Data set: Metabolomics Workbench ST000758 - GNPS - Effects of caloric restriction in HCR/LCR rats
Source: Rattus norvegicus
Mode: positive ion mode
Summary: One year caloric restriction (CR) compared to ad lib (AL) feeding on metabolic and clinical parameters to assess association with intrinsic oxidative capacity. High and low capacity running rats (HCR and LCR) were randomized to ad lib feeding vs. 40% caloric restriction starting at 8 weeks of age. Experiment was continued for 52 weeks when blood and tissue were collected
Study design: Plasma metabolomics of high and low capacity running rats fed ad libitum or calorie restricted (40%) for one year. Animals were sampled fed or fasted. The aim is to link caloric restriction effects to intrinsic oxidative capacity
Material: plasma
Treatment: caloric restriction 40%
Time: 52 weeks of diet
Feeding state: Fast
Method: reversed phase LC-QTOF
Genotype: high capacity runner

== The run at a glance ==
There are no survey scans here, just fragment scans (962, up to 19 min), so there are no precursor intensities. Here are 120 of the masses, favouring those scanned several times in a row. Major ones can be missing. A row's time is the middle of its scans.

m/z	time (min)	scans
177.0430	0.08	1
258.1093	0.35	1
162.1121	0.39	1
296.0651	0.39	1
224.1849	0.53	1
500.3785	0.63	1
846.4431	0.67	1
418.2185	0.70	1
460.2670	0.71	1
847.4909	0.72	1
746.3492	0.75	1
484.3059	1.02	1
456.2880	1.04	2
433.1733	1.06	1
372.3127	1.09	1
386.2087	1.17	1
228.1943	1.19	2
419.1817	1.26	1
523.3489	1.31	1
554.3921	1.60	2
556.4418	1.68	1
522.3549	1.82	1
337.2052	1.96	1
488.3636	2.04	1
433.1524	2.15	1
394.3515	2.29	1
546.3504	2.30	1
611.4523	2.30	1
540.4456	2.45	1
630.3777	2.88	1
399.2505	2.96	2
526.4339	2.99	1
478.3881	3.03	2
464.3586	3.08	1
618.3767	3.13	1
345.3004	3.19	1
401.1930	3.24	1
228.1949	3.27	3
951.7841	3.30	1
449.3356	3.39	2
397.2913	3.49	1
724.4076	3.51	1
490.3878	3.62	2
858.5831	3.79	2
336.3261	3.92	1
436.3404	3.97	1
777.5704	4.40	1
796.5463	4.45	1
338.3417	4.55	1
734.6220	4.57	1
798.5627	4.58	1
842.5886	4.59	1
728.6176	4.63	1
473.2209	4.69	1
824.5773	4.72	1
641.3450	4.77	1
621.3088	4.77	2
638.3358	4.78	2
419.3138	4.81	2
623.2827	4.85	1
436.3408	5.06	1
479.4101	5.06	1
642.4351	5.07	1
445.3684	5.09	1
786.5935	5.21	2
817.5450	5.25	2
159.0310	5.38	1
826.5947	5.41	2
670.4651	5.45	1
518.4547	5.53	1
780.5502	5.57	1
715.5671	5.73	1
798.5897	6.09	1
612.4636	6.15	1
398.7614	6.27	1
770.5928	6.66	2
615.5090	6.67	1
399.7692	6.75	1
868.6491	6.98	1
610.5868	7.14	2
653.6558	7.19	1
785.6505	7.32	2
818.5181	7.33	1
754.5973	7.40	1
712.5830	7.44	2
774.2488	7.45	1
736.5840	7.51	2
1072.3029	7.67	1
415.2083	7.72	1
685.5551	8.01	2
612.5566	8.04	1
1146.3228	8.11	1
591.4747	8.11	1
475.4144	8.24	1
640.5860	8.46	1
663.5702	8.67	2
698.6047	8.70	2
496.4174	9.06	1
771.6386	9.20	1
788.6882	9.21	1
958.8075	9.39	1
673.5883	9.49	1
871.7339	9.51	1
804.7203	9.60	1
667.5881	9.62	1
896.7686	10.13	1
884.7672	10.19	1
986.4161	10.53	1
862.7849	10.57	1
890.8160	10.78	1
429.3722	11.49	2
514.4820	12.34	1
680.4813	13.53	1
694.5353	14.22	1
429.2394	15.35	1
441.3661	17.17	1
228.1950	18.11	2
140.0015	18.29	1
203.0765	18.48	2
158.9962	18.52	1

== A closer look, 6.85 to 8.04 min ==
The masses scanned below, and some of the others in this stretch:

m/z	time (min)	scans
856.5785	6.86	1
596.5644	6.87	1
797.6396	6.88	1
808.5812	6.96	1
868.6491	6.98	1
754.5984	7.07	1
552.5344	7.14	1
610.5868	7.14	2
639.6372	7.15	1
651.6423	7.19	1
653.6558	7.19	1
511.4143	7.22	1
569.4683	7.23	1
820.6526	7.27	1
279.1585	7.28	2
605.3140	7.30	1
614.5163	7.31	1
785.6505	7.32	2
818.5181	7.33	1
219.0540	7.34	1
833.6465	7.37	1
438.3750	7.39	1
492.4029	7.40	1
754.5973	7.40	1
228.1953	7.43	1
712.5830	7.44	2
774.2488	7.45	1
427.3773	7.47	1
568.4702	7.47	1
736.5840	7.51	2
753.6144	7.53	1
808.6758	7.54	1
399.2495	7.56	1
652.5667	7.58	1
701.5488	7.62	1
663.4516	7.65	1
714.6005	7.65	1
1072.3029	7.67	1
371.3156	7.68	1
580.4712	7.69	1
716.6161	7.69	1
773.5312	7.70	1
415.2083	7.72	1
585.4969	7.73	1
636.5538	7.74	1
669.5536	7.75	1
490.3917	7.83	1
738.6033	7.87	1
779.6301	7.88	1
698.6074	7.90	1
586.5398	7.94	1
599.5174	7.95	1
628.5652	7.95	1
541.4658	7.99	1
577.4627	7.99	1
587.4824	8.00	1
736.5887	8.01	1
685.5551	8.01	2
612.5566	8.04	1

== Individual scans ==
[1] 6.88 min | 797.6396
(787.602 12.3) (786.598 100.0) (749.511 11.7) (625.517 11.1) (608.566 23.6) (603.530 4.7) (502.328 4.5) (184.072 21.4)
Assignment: Ion formula probably C49H85N2O6+. This ion alone may not settle the call.

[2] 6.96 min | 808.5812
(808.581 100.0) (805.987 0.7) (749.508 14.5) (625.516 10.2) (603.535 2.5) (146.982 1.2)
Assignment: Ion formula probably C44H84NNaO8P+. Class: Glycerophospholipids.
Assigned peaks: 146.982 C2H5NaO4P+; 749.508 C41H75NaO8P+ (loss of C3H9N); 808.581 C44H84NNaO8P+ precursor

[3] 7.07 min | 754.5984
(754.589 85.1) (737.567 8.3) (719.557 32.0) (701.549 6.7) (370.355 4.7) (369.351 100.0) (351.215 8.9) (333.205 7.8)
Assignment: Candidate ion formulas, none certain: C47H80NO6+ 0.89. Assuming C47H80NO6+: peaks explained: 719.557 C47H75O5+, 701.549 C47H73O4+, 369.351 C27H45+, 351.215 C20H31O5+, 333.205 C20H29O4+.

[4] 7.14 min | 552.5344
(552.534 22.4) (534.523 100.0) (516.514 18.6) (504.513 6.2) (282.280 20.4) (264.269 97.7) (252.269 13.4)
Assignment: Cer 18:1;O2/17:0, C35H69NO3, [M+H]+; ceramide by its class-specific fragments.
Assigned peaks: 252.269 C17H34N+; 264.269 C18H34N+; 282.280 C18H36NO+; 504.513 C34H66NO+ (loss of CH4O2); 516.514 C35H66NO+ (loss of 2 H2O); 534.523 C35H68NO2+ (loss of H2O); 552.534 C35H70NO3+ precursor

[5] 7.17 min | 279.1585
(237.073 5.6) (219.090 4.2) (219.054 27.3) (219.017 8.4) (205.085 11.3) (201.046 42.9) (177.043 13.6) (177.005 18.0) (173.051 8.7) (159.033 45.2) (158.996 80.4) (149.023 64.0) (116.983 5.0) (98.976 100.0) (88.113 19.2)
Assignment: Probably not a sample metabolite as such: calcium adduct ion, CaC10H27N2O4+.

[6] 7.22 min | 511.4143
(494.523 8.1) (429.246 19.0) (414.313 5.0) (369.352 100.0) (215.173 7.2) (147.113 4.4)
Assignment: Ion formula probably C34H55O3+.
Assigned peaks: 369.352 C27H45+
Ranked candidates for C34H54O3 [M+H]+: C#CCCCCOC(=O)OC1CCC2(C)C(=CCC3C2CCC2(C)C(C(C)CCCC(C)C)CCC32)C1, p=0.11; not listed, p=0.89

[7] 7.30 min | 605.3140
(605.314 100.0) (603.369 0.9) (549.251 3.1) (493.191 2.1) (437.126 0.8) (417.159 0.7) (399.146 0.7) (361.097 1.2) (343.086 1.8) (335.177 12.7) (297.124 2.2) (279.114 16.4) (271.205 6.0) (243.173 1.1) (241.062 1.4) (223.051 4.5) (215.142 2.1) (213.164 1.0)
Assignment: C33H50O6P2, [M+H]+: Bis (2,4-di-tert-butylphenyl) pentaerythritol diphosphite or an isomer (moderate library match). CC(C)(C)c1ccc(OP2OCC3(CO2)COP(Oc2ccc(C(C)(C)C)cc2C(C)(C)C)OC3)c(C(C)(C)C)c1.
Assigned peaks: 213.164 C16H21+; 215.142 C15H19O+; 223.051 C11H12O3P+; 243.173 C17H23O+; 271.205 C19H27O+; 279.114 C15H20O3P+; 605.314 C33H51O6P2+ precursor

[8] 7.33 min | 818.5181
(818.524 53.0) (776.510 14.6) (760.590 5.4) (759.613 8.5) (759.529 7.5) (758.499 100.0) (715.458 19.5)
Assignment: Precursor loses C2H2O to 776.510, C2H4O2 to 758.499.

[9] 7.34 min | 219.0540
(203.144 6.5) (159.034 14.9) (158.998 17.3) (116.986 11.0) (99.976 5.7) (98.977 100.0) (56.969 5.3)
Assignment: Likely metal adduct ion.

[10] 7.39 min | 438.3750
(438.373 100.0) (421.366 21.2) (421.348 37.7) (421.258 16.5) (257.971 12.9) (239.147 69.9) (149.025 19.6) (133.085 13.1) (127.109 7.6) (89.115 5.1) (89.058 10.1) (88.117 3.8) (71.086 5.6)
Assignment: Precursor loses NH3 to 421.348. Small ions: 71.086 C5H11+.

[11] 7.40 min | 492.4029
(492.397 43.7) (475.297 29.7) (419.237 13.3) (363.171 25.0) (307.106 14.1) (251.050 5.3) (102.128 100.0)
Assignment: Small ions: 102.128 C6H16N+. Candidate ion formulas, none certain: C30H54NO4+ 0.17.

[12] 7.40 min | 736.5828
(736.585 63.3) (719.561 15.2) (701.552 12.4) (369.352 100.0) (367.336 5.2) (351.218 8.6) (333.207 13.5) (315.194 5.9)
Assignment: C47H78NO5+; most likely C47H74O5 as [M+NH4]+. No structure assigned. Class: Steroids and steroid derivatives.
Assigned peaks: 333.207 C20H29O4+; 351.218 C20H31O5+; 367.336 C27H43+; 369.352 C27H45+; 701.552 C47H73O4+ (loss of H2O + NH3); 719.561 C47H75O5+ (loss of NH3); 736.585 C47H78NO5+ precursor

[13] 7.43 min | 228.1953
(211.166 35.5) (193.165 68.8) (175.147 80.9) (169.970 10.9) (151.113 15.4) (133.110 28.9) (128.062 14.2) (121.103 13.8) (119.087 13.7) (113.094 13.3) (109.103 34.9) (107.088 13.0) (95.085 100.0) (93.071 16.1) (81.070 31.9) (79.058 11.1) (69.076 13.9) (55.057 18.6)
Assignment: Small ions: 95.085 C7H11+, 81.070 C6H9+.

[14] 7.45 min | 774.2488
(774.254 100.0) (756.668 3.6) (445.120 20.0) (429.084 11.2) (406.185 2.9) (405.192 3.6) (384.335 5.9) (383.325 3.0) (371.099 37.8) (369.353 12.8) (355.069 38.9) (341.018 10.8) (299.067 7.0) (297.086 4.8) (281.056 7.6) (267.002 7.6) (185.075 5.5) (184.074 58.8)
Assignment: Likely siloxane background ion. This scan alone may not settle the call.

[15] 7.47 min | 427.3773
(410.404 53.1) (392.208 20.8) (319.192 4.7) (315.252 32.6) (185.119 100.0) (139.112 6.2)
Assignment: Ion formula probably C26H51O4+. The call may need more than this one scan.

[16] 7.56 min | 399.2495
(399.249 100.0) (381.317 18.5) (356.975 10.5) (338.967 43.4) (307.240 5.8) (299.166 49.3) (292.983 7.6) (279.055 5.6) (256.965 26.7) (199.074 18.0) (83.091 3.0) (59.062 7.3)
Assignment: The ion is C18H40O7P+. This scan alone may not settle the call.

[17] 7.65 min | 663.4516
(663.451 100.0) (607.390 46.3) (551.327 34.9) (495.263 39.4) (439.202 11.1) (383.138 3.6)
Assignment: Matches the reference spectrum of Tris(2,4-di-tert-butylphenyl)phosphate. Formula C42H63O4P, ion [M+H]+, structure CC(C)(C)c1ccc(OP(=O)(Oc2ccc(C(C)(C)C)cc2C(C)(C)C)Oc2ccc(C(C)(C)C)cc2C(C)(C)C)c(C(C)(C)C)c1. (Organic acids and derivatives > Organic phosphoric acids and derivatives).
Assigned peaks: 439.202 C26H32O4P+; 495.263 C30H40O4P+; 551.327 C34H48O4P+; 607.390 C38H56O4P+ (loss of C4H8); 663.451 C42H64O4P+ precursor

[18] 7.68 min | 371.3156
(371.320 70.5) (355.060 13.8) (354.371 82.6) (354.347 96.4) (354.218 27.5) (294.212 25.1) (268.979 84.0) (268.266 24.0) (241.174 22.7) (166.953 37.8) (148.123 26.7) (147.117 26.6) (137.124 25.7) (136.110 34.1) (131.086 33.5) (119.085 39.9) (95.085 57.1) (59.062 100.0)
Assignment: Ion formula probably C22H43O4+. The call may need more than this one scan.

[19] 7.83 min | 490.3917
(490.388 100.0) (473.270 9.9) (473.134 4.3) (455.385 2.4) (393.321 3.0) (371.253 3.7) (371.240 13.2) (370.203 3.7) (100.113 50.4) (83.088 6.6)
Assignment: C30H52NO4+; most likely C30H51NO4 as [M+H]+. No structure assigned. This scan alone may not settle the call.
Assigned peaks: 100.113 C6H14N+; 490.388 C30H52NO4+ precursor

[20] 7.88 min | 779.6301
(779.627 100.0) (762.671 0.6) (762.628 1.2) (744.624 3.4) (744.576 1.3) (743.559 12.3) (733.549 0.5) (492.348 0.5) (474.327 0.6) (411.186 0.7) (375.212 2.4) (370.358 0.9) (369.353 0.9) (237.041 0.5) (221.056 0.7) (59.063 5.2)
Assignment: The ion is C49H83N2O5+. This ion alone may not settle the call.

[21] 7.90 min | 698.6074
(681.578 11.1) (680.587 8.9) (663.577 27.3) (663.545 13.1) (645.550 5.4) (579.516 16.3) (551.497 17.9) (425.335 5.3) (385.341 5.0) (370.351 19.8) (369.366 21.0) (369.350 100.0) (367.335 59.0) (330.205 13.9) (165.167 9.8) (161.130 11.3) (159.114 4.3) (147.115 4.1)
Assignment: C45H80NO4+; most likely C45H76O4 as [M+NH4]+. No structure assigned. Class: Steroids and steroid derivatives. This scan alone may not settle the call.
Assigned peaks: 330.205 C20H28NO3+; 367.335 C27H43+; 369.350 C27H45+; 579.516 C40H67O2+

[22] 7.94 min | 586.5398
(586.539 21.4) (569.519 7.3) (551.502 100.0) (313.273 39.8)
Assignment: [M+NH4]+ of DG 16:0_16:0, C35H68O5 (rule-based lipid annotation).
Assigned peaks: 313.273 C19H37O3+; 551.502 C35H67O4+ (loss of H2O + NH3); 586.539 C35H72NO5+ precursor

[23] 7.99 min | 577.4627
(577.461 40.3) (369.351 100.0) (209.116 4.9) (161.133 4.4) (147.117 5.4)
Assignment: Ion formula probably C39H61O3+.
Assigned peaks: 147.117 C11H15+; 161.133 C12H17+; 369.351 C27H45+; 577.461 C39H61O3+ precursor
Ranked candidates for C39H60O3 [M+H]+: CC(C)CCCC(C)C1CCC2C3CC=C4CC(OC(=O)CCCCCOc5ccccc5)CCC4(C)C3CCC12C, p=0.29; CCCCCOc1ccc(C(=O)OC2CCC3(C)C(=CCC4C3CCC3(C)C(C(C)CCCC(C)C)CCC43)C2)cc1, p=0.11; not listed, p=0.60

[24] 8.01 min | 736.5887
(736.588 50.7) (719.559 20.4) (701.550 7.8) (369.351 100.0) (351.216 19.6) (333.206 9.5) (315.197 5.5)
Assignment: C47H78NO5+; most likely C47H74O5 as [M+NH4]+. No structure assigned. Class: Steroids and steroid derivatives.
Assigned peaks: 315.197 C20H27O3+; 333.206 C20H29O4+; 351.216 C20H31O5+; 369.351 C27H45+; 701.550 C47H73O4+ (loss of H2O + NH3); 719.559 C47H75O5+ (loss of NH3); 736.588 C47H78NO5+ precursor

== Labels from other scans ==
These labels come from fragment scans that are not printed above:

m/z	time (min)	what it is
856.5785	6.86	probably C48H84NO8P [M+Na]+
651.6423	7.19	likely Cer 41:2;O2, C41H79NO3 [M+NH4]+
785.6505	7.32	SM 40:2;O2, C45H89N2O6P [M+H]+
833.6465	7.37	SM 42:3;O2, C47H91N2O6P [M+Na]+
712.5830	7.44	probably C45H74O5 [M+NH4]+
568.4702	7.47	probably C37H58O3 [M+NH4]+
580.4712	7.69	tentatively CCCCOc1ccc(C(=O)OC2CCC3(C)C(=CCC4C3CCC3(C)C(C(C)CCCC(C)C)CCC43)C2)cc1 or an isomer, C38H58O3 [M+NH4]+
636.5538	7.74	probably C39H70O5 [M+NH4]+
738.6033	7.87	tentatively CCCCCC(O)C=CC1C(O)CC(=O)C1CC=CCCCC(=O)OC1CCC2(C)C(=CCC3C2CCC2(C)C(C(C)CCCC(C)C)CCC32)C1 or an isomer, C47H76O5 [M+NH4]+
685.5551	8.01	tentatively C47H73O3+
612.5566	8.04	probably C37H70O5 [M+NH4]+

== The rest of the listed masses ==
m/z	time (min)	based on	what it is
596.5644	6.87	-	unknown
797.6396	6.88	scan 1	tentatively C49H85N2O6+
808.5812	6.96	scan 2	tentatively C44H84NNaO8P+
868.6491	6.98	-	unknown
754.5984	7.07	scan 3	unknown
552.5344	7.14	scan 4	Cer 18:1;O2/17:0, C35H69NO3 [M+H]+
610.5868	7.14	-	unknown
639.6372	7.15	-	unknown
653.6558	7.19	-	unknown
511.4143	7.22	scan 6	tentatively C34H55O3+
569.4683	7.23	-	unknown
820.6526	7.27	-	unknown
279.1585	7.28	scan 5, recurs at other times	probably a calcium adduct ion (perhaps background, or a peak's tail)
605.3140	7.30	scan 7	tentatively Bis (2,4-di-tert-butylphenyl) pentaerythritol diphosphite or an isomer, C33H50O6P2 [M+H]+, usually a lab contaminant
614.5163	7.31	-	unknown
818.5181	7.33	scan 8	unknown
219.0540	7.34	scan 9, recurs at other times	probably a metal adduct ion (perhaps background, or a peak's tail)
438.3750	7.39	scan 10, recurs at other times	unknown (perhaps background, or a peak's tail)
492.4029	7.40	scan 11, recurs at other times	unknown (perhaps background, or a peak's tail)
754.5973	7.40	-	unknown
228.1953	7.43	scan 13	unknown
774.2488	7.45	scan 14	probably a siloxane background ion
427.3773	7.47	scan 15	tentatively C26H51O4+
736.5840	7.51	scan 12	probably C47H74O5 [M+NH4]+
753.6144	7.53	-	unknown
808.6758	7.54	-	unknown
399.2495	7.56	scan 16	probably C18H40O7P+
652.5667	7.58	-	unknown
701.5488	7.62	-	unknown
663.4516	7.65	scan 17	putatively Tris(2,4-di-tert-butylphenyl)phosphate, C42H63O4P [M+H]+, usually a lab contaminant
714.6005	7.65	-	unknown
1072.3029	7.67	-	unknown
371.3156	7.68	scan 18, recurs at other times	tentatively C22H43O4+ (perhaps background, or a peak's tail)
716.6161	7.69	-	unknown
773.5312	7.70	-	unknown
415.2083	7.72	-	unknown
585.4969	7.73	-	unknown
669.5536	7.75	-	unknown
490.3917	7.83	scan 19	probably C30H51NO4 [M+H]+
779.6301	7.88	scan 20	probably C49H83N2O5+
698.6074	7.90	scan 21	probably C45H76O4 [M+NH4]+
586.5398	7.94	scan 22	DG 16:0_16:0, C35H68O5 [M+NH4]+
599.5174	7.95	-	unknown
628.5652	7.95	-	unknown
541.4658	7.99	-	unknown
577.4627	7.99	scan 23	tentatively C39H61O3+
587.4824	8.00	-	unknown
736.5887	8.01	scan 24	probably C47H74O5 [M+NH4]+